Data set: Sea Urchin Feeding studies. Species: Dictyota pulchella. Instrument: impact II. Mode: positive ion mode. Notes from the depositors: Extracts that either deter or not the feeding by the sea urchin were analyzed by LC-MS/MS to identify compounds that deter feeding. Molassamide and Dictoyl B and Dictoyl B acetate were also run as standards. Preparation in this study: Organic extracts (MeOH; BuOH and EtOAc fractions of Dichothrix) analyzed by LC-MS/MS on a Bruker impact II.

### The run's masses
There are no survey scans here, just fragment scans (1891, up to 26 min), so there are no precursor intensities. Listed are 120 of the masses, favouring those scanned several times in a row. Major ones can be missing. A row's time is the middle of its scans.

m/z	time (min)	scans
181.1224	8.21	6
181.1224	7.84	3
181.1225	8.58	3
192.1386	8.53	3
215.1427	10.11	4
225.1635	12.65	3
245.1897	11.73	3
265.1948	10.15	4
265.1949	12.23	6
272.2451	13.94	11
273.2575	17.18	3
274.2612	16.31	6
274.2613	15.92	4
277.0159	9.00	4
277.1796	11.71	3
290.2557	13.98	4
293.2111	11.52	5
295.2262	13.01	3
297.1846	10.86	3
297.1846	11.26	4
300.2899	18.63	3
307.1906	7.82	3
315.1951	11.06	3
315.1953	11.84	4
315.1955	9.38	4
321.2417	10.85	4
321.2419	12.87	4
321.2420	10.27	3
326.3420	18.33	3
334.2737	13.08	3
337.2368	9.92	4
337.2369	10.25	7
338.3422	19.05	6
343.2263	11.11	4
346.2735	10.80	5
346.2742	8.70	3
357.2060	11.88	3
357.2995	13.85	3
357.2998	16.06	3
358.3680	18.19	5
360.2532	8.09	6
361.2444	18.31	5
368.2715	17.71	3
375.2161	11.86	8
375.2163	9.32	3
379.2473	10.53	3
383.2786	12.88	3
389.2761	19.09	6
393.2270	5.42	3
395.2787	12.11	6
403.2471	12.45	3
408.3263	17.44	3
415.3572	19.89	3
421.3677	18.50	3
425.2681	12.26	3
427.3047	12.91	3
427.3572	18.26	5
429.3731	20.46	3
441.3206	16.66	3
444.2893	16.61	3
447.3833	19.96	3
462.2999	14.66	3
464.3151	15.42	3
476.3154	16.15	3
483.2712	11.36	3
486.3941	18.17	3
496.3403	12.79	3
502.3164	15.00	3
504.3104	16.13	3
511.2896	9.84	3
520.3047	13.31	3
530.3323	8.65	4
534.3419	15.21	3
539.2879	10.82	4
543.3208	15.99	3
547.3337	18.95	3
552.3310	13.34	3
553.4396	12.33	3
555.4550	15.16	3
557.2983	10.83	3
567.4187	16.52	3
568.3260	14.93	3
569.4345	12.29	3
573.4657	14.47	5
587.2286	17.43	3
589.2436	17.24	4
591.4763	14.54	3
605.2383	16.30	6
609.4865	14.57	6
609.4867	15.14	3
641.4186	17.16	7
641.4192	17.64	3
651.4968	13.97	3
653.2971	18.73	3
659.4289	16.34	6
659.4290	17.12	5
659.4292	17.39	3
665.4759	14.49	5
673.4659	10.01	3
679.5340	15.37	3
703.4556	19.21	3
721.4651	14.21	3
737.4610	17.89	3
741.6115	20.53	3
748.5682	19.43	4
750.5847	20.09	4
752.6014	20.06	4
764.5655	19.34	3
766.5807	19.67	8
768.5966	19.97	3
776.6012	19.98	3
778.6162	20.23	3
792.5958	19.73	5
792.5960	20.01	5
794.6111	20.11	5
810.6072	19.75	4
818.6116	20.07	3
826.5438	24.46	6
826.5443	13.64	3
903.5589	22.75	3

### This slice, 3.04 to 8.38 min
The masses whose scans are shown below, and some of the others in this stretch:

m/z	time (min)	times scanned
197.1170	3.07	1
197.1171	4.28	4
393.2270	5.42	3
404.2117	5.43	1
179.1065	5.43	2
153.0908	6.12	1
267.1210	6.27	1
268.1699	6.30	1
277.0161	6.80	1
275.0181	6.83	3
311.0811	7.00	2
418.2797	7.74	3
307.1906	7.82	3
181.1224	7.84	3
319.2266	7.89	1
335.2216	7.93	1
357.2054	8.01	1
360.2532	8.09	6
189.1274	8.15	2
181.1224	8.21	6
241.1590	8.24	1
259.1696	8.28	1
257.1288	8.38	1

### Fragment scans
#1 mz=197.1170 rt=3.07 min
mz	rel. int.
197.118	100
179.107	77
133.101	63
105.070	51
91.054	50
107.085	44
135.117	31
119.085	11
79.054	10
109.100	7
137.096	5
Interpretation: C11H16O3, [M+H]+: Loliolide or an isomer (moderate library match). CC1(C)CC(O)CC2(C)OC(=O)C=C12. Compound class: Benzofurans.
Assigned peaks:
  79.054: C6H7+
  91.054: C7H7+
  105.070: C8H9+
  107.085: C8H11+
  109.100: C8H13+
  119.085: C9H11+
  137.096: C9H13O+
  179.107: C11H15O2+

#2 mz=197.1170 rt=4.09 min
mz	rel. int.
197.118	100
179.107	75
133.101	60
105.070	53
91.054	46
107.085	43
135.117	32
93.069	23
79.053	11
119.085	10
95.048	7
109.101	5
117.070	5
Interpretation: [M+H]+ of C11H16O3, probably Loliolide, CC1(C)CC(O)CC2(C)OC(=O)C=C12. (p = 0.85).
Chance of each structure for C11H16O3 [M+H]+:
  0.85 Loliolide, CC1(C)CC(O)CC2(C)OC(=O)C=C12
  0.15 other
Assigned peaks:
  79.053: C6H7+
  91.054: C7H7+
  93.069: C7H9+
  95.048: C6H7O+
  105.070: C8H9+
  107.085: C8H11+
  109.101: C8H13+
  117.070: C9H9+
  119.085: C9H11+

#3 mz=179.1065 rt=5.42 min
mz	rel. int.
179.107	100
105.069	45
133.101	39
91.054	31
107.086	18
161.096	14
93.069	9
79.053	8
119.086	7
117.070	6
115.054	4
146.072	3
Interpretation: The ion is C11H15O2+. (p = 1.00).
Assigned peaks:
  79.053: C6H7+
  91.054: C7H7+
  93.069: C7H9+
  105.069: C8H9+
  107.086: C8H11+
  115.054: C9H7+
  117.070: C9H9+
  119.086: C9H11+
  161.096: C11H13O+
  179.107: C11H15O2+ precursor

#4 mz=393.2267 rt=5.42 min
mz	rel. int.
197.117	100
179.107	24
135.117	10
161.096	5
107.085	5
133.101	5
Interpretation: The ion is C22H33O6+. (p = 1.00).
Assigned peaks:
  107.085: C8H11+
  161.096: C11H13O+
  179.107: C11H15O2+

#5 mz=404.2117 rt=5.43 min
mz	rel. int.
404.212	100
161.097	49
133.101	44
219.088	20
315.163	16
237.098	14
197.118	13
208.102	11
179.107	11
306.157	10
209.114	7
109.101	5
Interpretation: By mass alone: 109.101 C8H13+. No formula scored well. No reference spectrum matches.

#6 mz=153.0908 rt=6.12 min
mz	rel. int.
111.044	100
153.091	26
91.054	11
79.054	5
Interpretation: C9H13O2+; most likely C9H12O2 as [M+H]+. No structure assigned. (p = 0.92).
Chance of each structure for C9H12O2 [M+H]+:
  0.22 cyclopropyl(3,4-dihydro-2H-pyran-5-yl)methanone, O=C(C1=COCCC1)C1CC1
  0.08 2-Isopropoxyphenol, CC(C)Oc1ccccc1O
  0.04 2-methyl-4-methylidene-3-propan-2-yloxycyclobut-2-en-1-one, C=C1C(=O)C(C)=C1OC(C)C
  0.66 other
Assigned peaks:
  79.054: C6H7+
  91.054: C7H7+
  111.044: C6H7O2+
  153.091: C9H13O2+ precursor

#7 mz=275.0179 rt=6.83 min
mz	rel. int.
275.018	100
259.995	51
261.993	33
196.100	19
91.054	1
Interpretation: Ion formula probably C13H12BrN2+. This scan alone may not settle the call.

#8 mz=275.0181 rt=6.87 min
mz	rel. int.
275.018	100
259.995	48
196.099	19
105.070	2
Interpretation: C13H12BrN2+; most likely C13H11BrN2 as [M+H]+. No structure assigned. (p = 0.77).
Chance of each structure for C13H11BrN2 [M+H]+:
  0.43 CCc1nccc2c1[nH]c1ccc(Br)cc12
  0.07 7-bromo-1-ethyl-9H-pyrido[3,4-b]indole, CCc1nccc2c1[nH]c1cc(Br)ccc12
  0.05 Cc1c2nc3cc(Br)ccc3c-2ccn1C
  0.45 other
Assigned peaks:
  105.070: C8H9+
  196.099: C13H12N2+•
  259.995: C12H9BrN2+•
  275.018: C13H12BrN2+ precursor

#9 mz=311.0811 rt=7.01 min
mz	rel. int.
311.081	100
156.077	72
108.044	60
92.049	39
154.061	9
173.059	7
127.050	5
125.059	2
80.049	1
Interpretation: Putatively Sulfadimethoxine (C12H14N4O4S, [M+H]+): COc1cc(NS(=O)(=O)c2ccc(N)cc2)nc(OC)n1. (Benzenoids > Benzene and substituted derivatives).
Assigned peaks:
  80.049: C5H6N+
  92.049: C6H6N+ from *c1ccc(N)cc1
  108.044: C6H6NO+
  125.059: C7H9O2+
  127.050: C5H7N2O2+
  154.061: C6H8N3O2+ from *Nc1cc(OC)nc(OC)n1
  156.077: C6H10N3O2+ from *Nc1cc(OC)nc(OC)n1
  311.081: C12H15N4O4S+ precursor

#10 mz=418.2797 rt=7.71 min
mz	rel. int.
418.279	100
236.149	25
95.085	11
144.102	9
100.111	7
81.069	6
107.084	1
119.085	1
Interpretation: Tentative formulas, best first: C21H40NO7+, score 0.77. Under C21H40NO7+: fragment formulas: 236.149 C10H22NO5+, 119.085 C9H11+, 107.084 C8H11+, 95.085 C7H11+, 81.069 C6H9+. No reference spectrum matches.

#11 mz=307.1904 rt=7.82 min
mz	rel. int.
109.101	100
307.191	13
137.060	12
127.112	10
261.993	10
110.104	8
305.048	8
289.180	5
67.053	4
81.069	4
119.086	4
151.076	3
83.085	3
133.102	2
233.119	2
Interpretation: The ion is C18H27O4+. (p = 0.99).
Assigned peaks:
  109.101: C8H13+
  127.112: C8H15O+
  137.060: C8H9O2+
  307.191: C18H27O4+ precursor

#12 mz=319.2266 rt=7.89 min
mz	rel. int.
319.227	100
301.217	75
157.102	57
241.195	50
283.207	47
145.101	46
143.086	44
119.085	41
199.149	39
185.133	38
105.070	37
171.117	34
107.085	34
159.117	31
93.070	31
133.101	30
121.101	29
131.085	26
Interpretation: The ion is C20H31O3+. (p = 1.00).
Assigned peaks:
  93.070: C7H9+
  105.070: C8H9+
  107.085: C8H11+
  119.085: C9H11+
  143.086: C11H11+
  241.195: C18H25+
  319.227: C20H31O3+ precursor

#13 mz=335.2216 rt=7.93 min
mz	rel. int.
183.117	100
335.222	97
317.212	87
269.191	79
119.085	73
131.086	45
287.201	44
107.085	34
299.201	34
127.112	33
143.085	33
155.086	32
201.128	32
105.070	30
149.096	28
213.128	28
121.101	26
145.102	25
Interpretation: The ion is C20H31O4+. (p = 1.00).
Assigned peaks:
  105.070: C8H9+
  107.085: C8H11+
  119.085: C9H11+
  127.112: C8H15O+
  143.085: C11H11+
  149.096: C10H13O+
  155.086: C12H11+
  201.128: C14H17O+
  287.201: C19H27O2+
  335.222: C20H31O4+ precursor

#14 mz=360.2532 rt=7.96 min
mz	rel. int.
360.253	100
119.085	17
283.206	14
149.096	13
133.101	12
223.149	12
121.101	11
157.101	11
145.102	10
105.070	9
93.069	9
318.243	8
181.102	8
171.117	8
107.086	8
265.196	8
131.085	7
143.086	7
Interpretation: C22H34NO3+; most likely C22H33NO3 as [M+H]+. No structure assigned. (p = 0.77).
Assigned peaks:
  93.069: C7H9+
  105.070: C8H9+
  107.086: C8H11+
  119.085: C9H11+
  149.096: C10H13O+
  318.243: C20H32NO2+
  360.253: C22H34NO3+ precursor

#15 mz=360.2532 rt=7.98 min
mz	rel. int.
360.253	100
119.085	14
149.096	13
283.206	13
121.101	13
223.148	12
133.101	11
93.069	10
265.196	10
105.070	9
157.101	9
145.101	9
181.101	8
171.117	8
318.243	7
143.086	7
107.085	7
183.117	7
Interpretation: C22H34NO3+; most likely C22H33NO3 as [M+H]+. No structure assigned. (p = 0.77).
Assigned peaks:
  93.069: C7H9+
  105.070: C8H9+
  107.085: C8H11+
  119.085: C9H11+
  143.086: C11H11+
  149.096: C10H13O+
  181.101: C14H13+
  265.196: C20H25+
  283.206: C20H27O+
  360.253: C22H34NO3+ precursor

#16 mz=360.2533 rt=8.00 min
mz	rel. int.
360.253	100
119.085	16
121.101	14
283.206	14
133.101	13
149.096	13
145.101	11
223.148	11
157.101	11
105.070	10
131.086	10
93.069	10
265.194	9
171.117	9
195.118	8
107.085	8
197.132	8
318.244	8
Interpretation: C22H34NO3+; most likely C22H33NO3 as [M+H]+. No structure assigned. (p = 0.77).
Assigned peaks:
  93.069: C7H9+
  105.070: C8H9+
  107.085: C8H11+
  119.085: C9H11+
  149.096: C10H13O+
  265.194: C20H25+
  283.206: C20H27O+
  360.253: C22H34NO3+ precursor

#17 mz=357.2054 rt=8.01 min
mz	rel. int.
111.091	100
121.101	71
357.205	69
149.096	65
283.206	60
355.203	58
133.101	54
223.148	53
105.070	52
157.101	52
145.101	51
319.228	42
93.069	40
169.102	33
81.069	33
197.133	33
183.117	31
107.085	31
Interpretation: Ion formula probably C22H29O4+. (p = 0.76).
Assigned peaks:
  81.069: C6H9+
  93.069: C7H9+
  105.070: C8H9+
  107.085: C8H11+
  149.096: C10H13O+
  223.148: C17H19+

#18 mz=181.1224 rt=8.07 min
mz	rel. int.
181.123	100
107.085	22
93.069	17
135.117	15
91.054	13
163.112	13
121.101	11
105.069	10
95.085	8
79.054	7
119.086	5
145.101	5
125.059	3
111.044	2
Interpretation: C11H17O2+; most likely C11H16O2 as [M+H]+. No structure assigned. (p = 0.98).
Chance of each structure for C11H16O2 [M+H]+:
  0.14 Dihydroactinidiolide, CC1(C)CCCC2(C)OC(=O)C=C12
  0.86 other
Assigned peaks:
  79.054: C6H7+
  91.054: C7H7+
  93.069: C7H9+
  95.085: C7H11+
  105.069: C8H9+
  107.085: C8H11+
  111.044: C6H7O2+
  119.086: C9H11+
  125.059: C7H9O2+
  163.112: C11H15O+
  181.123: C11H17O2+ precursor

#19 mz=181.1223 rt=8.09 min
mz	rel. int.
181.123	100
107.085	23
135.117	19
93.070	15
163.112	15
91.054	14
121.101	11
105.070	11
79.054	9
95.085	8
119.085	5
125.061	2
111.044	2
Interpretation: [M+H]+ of C11H16O2, probably Dihydroactinidiolide, CC1(C)CCCC2(C)OC(=O)C=C12. (p = 0.80). Class: Benzofurans.
Chance of each structure for C11H16O2 [M+H]+:
  0.80 Dihydroactinidiolide, CC1(C)CCCC2(C)OC(=O)C=C12
  0.20 other
Assigned peaks:
  79.054: C6H7+
  91.054: C7H7+
  93.070: C7H9+
  95.085: C7H11+
  105.070: C8H9+
  107.085: C8H11+
  111.044: C6H7O2+
  119.085: C9H11+
  181.123: C11H17O2+ precursor

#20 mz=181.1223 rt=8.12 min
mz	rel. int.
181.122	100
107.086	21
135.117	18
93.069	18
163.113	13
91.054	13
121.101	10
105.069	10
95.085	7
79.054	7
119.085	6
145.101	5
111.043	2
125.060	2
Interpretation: [M+H]+ of C11H16O2. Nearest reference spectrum Dihydroactinidiolide, CC1(C)CCCC2(C)OC(=O)C=C12; the fit is partial, so an isomer is as likely. Belongs to Benzofurans.
Assigned peaks:
  79.054: C6H7+
  91.054: C7H7+
  93.069: C7H9+
  95.085: C7H11+
  105.069: C8H9+
  107.086: C8H11+
  119.085: C9H11+
  125.060: C7H9O2+
  181.122: C11H17O2+ precursor

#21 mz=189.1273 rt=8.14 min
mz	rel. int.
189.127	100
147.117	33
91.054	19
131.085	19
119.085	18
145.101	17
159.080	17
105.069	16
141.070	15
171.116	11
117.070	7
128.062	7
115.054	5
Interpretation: The ion is C13H17O+. (p = 1.00).
Assigned peaks:
  91.054: C7H7+
  105.069: C8H9+
  115.054: C9H7+
  117.070: C9H9+
  119.085: C9H11+
  128.062: C10H8+•
  141.070: C11H9+
  159.080: C11H11O+
  189.127: C13H17O+ precursor

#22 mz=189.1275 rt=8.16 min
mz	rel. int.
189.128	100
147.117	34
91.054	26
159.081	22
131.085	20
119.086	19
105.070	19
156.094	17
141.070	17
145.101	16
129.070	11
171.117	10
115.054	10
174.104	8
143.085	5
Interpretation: The ion is C13H17O+. (p = 0.93).
Assigned peaks:
  91.054: C7H7+
  105.070: C8H9+
  115.054: C9H7+
  119.086: C9H11+
  129.070: C10H9+
  141.070: C11H9+
  143.085: C11H11+
  159.081: C11H11O+
  174.104: C12H14O+•
  189.128: C13H17O+ precursor

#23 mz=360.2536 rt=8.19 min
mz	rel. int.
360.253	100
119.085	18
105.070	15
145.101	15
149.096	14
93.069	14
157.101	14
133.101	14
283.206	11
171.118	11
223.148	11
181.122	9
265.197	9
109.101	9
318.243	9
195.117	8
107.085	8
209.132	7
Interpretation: C22H34NO3+; most likely C22H33NO3 as [M+H]+. No structure assigned. (p = 0.75).
Chance of each structure for C22H33NO3 [M+H]+:
  0.11 ajaconine, C=C1C2CCC3(C4CC5C6(C)CCCC5(C(O4)N(CCO)C6)C3C2)C1O
  0.04 CC(=O)NCC1CCCC2C(=O)CC3C4CCC(=O)C4(C)CCC3C12C
  0.03 CC(=O)NCC1CCC2(C)C(C1)C(=O)CC1C3CCC(=O)C3(C)CCC12
  0.82 other
Assigned peaks:
  93.069: C7H9+
  105.070: C8H9+
  107.085: C8H11+
  109.101: C8H13+
  119.085: C9H11+
  149.096: C10H13O+
  181.122: C11H17O2+
  195.117: C15H15+
  360.253: C22H34NO3+ precursor

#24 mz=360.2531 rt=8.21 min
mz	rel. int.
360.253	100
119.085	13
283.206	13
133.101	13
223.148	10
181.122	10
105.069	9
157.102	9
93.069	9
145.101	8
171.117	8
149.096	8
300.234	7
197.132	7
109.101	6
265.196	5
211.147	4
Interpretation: The ion is C22H34NO3+. (p = 0.99).
Assigned peaks:
  93.069: C7H9+
  105.069: C8H9+
  109.101: C8H13+
  119.085: C9H11+
  149.096: C10H13O+
  181.122: C11H17O2+
  283.206: C20H27O+
  360.253: C22H34NO3+ precursor

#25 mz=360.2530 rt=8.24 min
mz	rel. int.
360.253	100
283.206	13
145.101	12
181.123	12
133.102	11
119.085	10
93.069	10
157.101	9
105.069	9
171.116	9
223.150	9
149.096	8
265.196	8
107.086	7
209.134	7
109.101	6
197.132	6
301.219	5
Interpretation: The ion is C22H34NO3+. (p = 0.99).
Assigned peaks:
  93.069: C7H9+
  105.069: C8H9+
  107.086: C8H11+
  109.101: C8H13+
  119.085: C9H11+
  149.096: C10H13O+
  265.196: C20H25+
  360.253: C22H34NO3+ precursor

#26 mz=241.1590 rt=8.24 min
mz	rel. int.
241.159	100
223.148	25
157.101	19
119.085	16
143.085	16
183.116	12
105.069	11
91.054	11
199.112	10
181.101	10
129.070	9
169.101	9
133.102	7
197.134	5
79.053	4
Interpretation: The ion is C17H21O+. (p = 0.96).
Assigned peaks:
  79.053: C6H7+
  91.054: C7H7+
  105.069: C8H9+
  119.085: C9H11+
  129.070: C10H9+
  143.085: C11H11+
  181.101: C14H13+
  199.112: C14H15O+
  223.148: C17H19+
  241.159: C17H21O+ precursor

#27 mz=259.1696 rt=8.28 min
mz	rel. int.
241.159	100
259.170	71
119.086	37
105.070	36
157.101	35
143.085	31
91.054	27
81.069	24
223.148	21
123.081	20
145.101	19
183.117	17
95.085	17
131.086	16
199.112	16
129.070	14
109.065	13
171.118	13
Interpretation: The ion is C17H23O2+. (p = 0.99).
Chance of each structure for C17H24O3 [M+H-H2O]+:
  0.07 O=C1C(O)CC2C1CCC1C3CCC(O)CC3=CCC21
  0.03 CC(O)C=CC#CCC1CC1CC=CCCCC(=O)O
  0.90 other
Assigned peaks:
  81.069: C6H9+
  91.054: C7H7+
  95.085: C7H11+
  105.070: C8H9+
  109.065: C7H9O+
  119.086: C9H11+
  123.081: C8H11O+
  129.070: C10H9+
  143.085: C11H11+
  223.148: C17H19+
  259.170: C17H23O2+ precursor

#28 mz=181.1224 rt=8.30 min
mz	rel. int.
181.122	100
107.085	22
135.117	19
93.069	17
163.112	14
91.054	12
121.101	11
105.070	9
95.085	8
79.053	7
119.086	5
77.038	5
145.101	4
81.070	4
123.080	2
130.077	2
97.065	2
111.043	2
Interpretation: [M+H]+ of C11H16O2. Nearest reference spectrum Dihydroactinidiolide, CC1(C)CCCC2(C)OC(=O)C=C12; the fit is partial, so an isomer is as likely. Class: Organoheterocyclic compounds / Benzofurans.
Assigned peaks:
  79.053: C6H7+
  81.070: C6H9+
  91.054: C7H7+
  93.069: C7H9+
  95.085: C7H11+
  97.065: C6H9O+
  105.070: C8H9+
  107.085: C8H11+
  119.086: C9H11+
  123.080: C8H11O+
  163.112: C11H15O+
  181.122: C11H17O2+ precursor

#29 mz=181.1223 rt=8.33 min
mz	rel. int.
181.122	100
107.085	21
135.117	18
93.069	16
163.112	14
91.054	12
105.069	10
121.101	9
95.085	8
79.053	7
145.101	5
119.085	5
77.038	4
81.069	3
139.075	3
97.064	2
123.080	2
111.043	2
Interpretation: [M+H]+ of C11H16O2. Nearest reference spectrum Dihydroactinidiolide, CC1(C)CCCC2(C)OC(=O)C=C12; the fit is partial, so an isomer is as likely. (Benzofurans).
Assigned peaks:
  79.053: C6H7+
  81.069: C6H9+
  91.054: C7H7+
  93.069: C7H9+
  95.085: C7H11+
  97.064: C6H9O+
  105.069: C8H9+
  107.085: C8H11+
  111.043: C6H7O2+
  119.085: C9H11+
  123.080: C8H11O+
  139.075: C8H11O2+
  163.112: C11H15O+
  181.122: C11H17O2+ precursor

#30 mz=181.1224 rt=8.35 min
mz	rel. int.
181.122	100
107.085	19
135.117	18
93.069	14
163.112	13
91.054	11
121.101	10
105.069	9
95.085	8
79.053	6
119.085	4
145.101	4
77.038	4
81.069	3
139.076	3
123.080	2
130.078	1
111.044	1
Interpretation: Level 3: C11H16O2 | [M+H]+ | Dihydroactinidiolide or isomer | CC1(C)CCCC2(C)OC(=O)C=C12. (Organoheterocyclic compounds > Benzofurans).
Assigned peaks:
  77.038: C6H5+
  79.053: C6H7+
  81.069: C6H9+
  91.054: C7H7+
  93.069: C7H9+
  95.085: C7H11+
  105.069: C8H9+
  107.085: C8H11+
  111.044: C6H7O2+
  119.085: C9H11+
  123.080: C8H11O+
  139.076: C8H11O2+
  163.112: C11H15O+
  181.122: C11H17O2+ precursor

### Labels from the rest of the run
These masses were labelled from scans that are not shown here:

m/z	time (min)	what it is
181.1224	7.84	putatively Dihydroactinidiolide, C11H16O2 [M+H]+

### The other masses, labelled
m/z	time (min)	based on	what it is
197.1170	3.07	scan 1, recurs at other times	tentatively Loliolide or an isomer, C11H16O3 [M+H]+ (perhaps background, or a peak's tail)
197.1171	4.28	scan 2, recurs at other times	likely Loliolide, C11H16O3 [M+H]+ (perhaps background, or a peak's tail)
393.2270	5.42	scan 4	C22H33O6+
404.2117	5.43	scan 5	unknown
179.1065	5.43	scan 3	C11H15O2+
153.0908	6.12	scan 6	probably C9H12O2 [M+H]+
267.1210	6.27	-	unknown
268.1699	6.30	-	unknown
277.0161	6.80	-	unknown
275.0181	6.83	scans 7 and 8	probably C13H11BrN2 [M+H]+
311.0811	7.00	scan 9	putatively Sulfadimethoxine, C12H14N4O4S [M+H]+, often an added standard
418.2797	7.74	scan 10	unknown
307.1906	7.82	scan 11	C18H27O4+
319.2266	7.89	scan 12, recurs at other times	C20H31O3+ (perhaps background, or a peak's tail)
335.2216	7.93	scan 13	C20H31O4+
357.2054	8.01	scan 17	tentatively C22H29O4+
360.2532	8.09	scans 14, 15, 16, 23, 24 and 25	probably C22H33NO3 [M+H]+
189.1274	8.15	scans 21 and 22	C13H17O+
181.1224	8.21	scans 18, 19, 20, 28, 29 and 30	likely Dihydroactinidiolide, C11H16O2 [M+H]+
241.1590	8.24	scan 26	C17H21O+
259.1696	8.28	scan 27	C17H23O2+
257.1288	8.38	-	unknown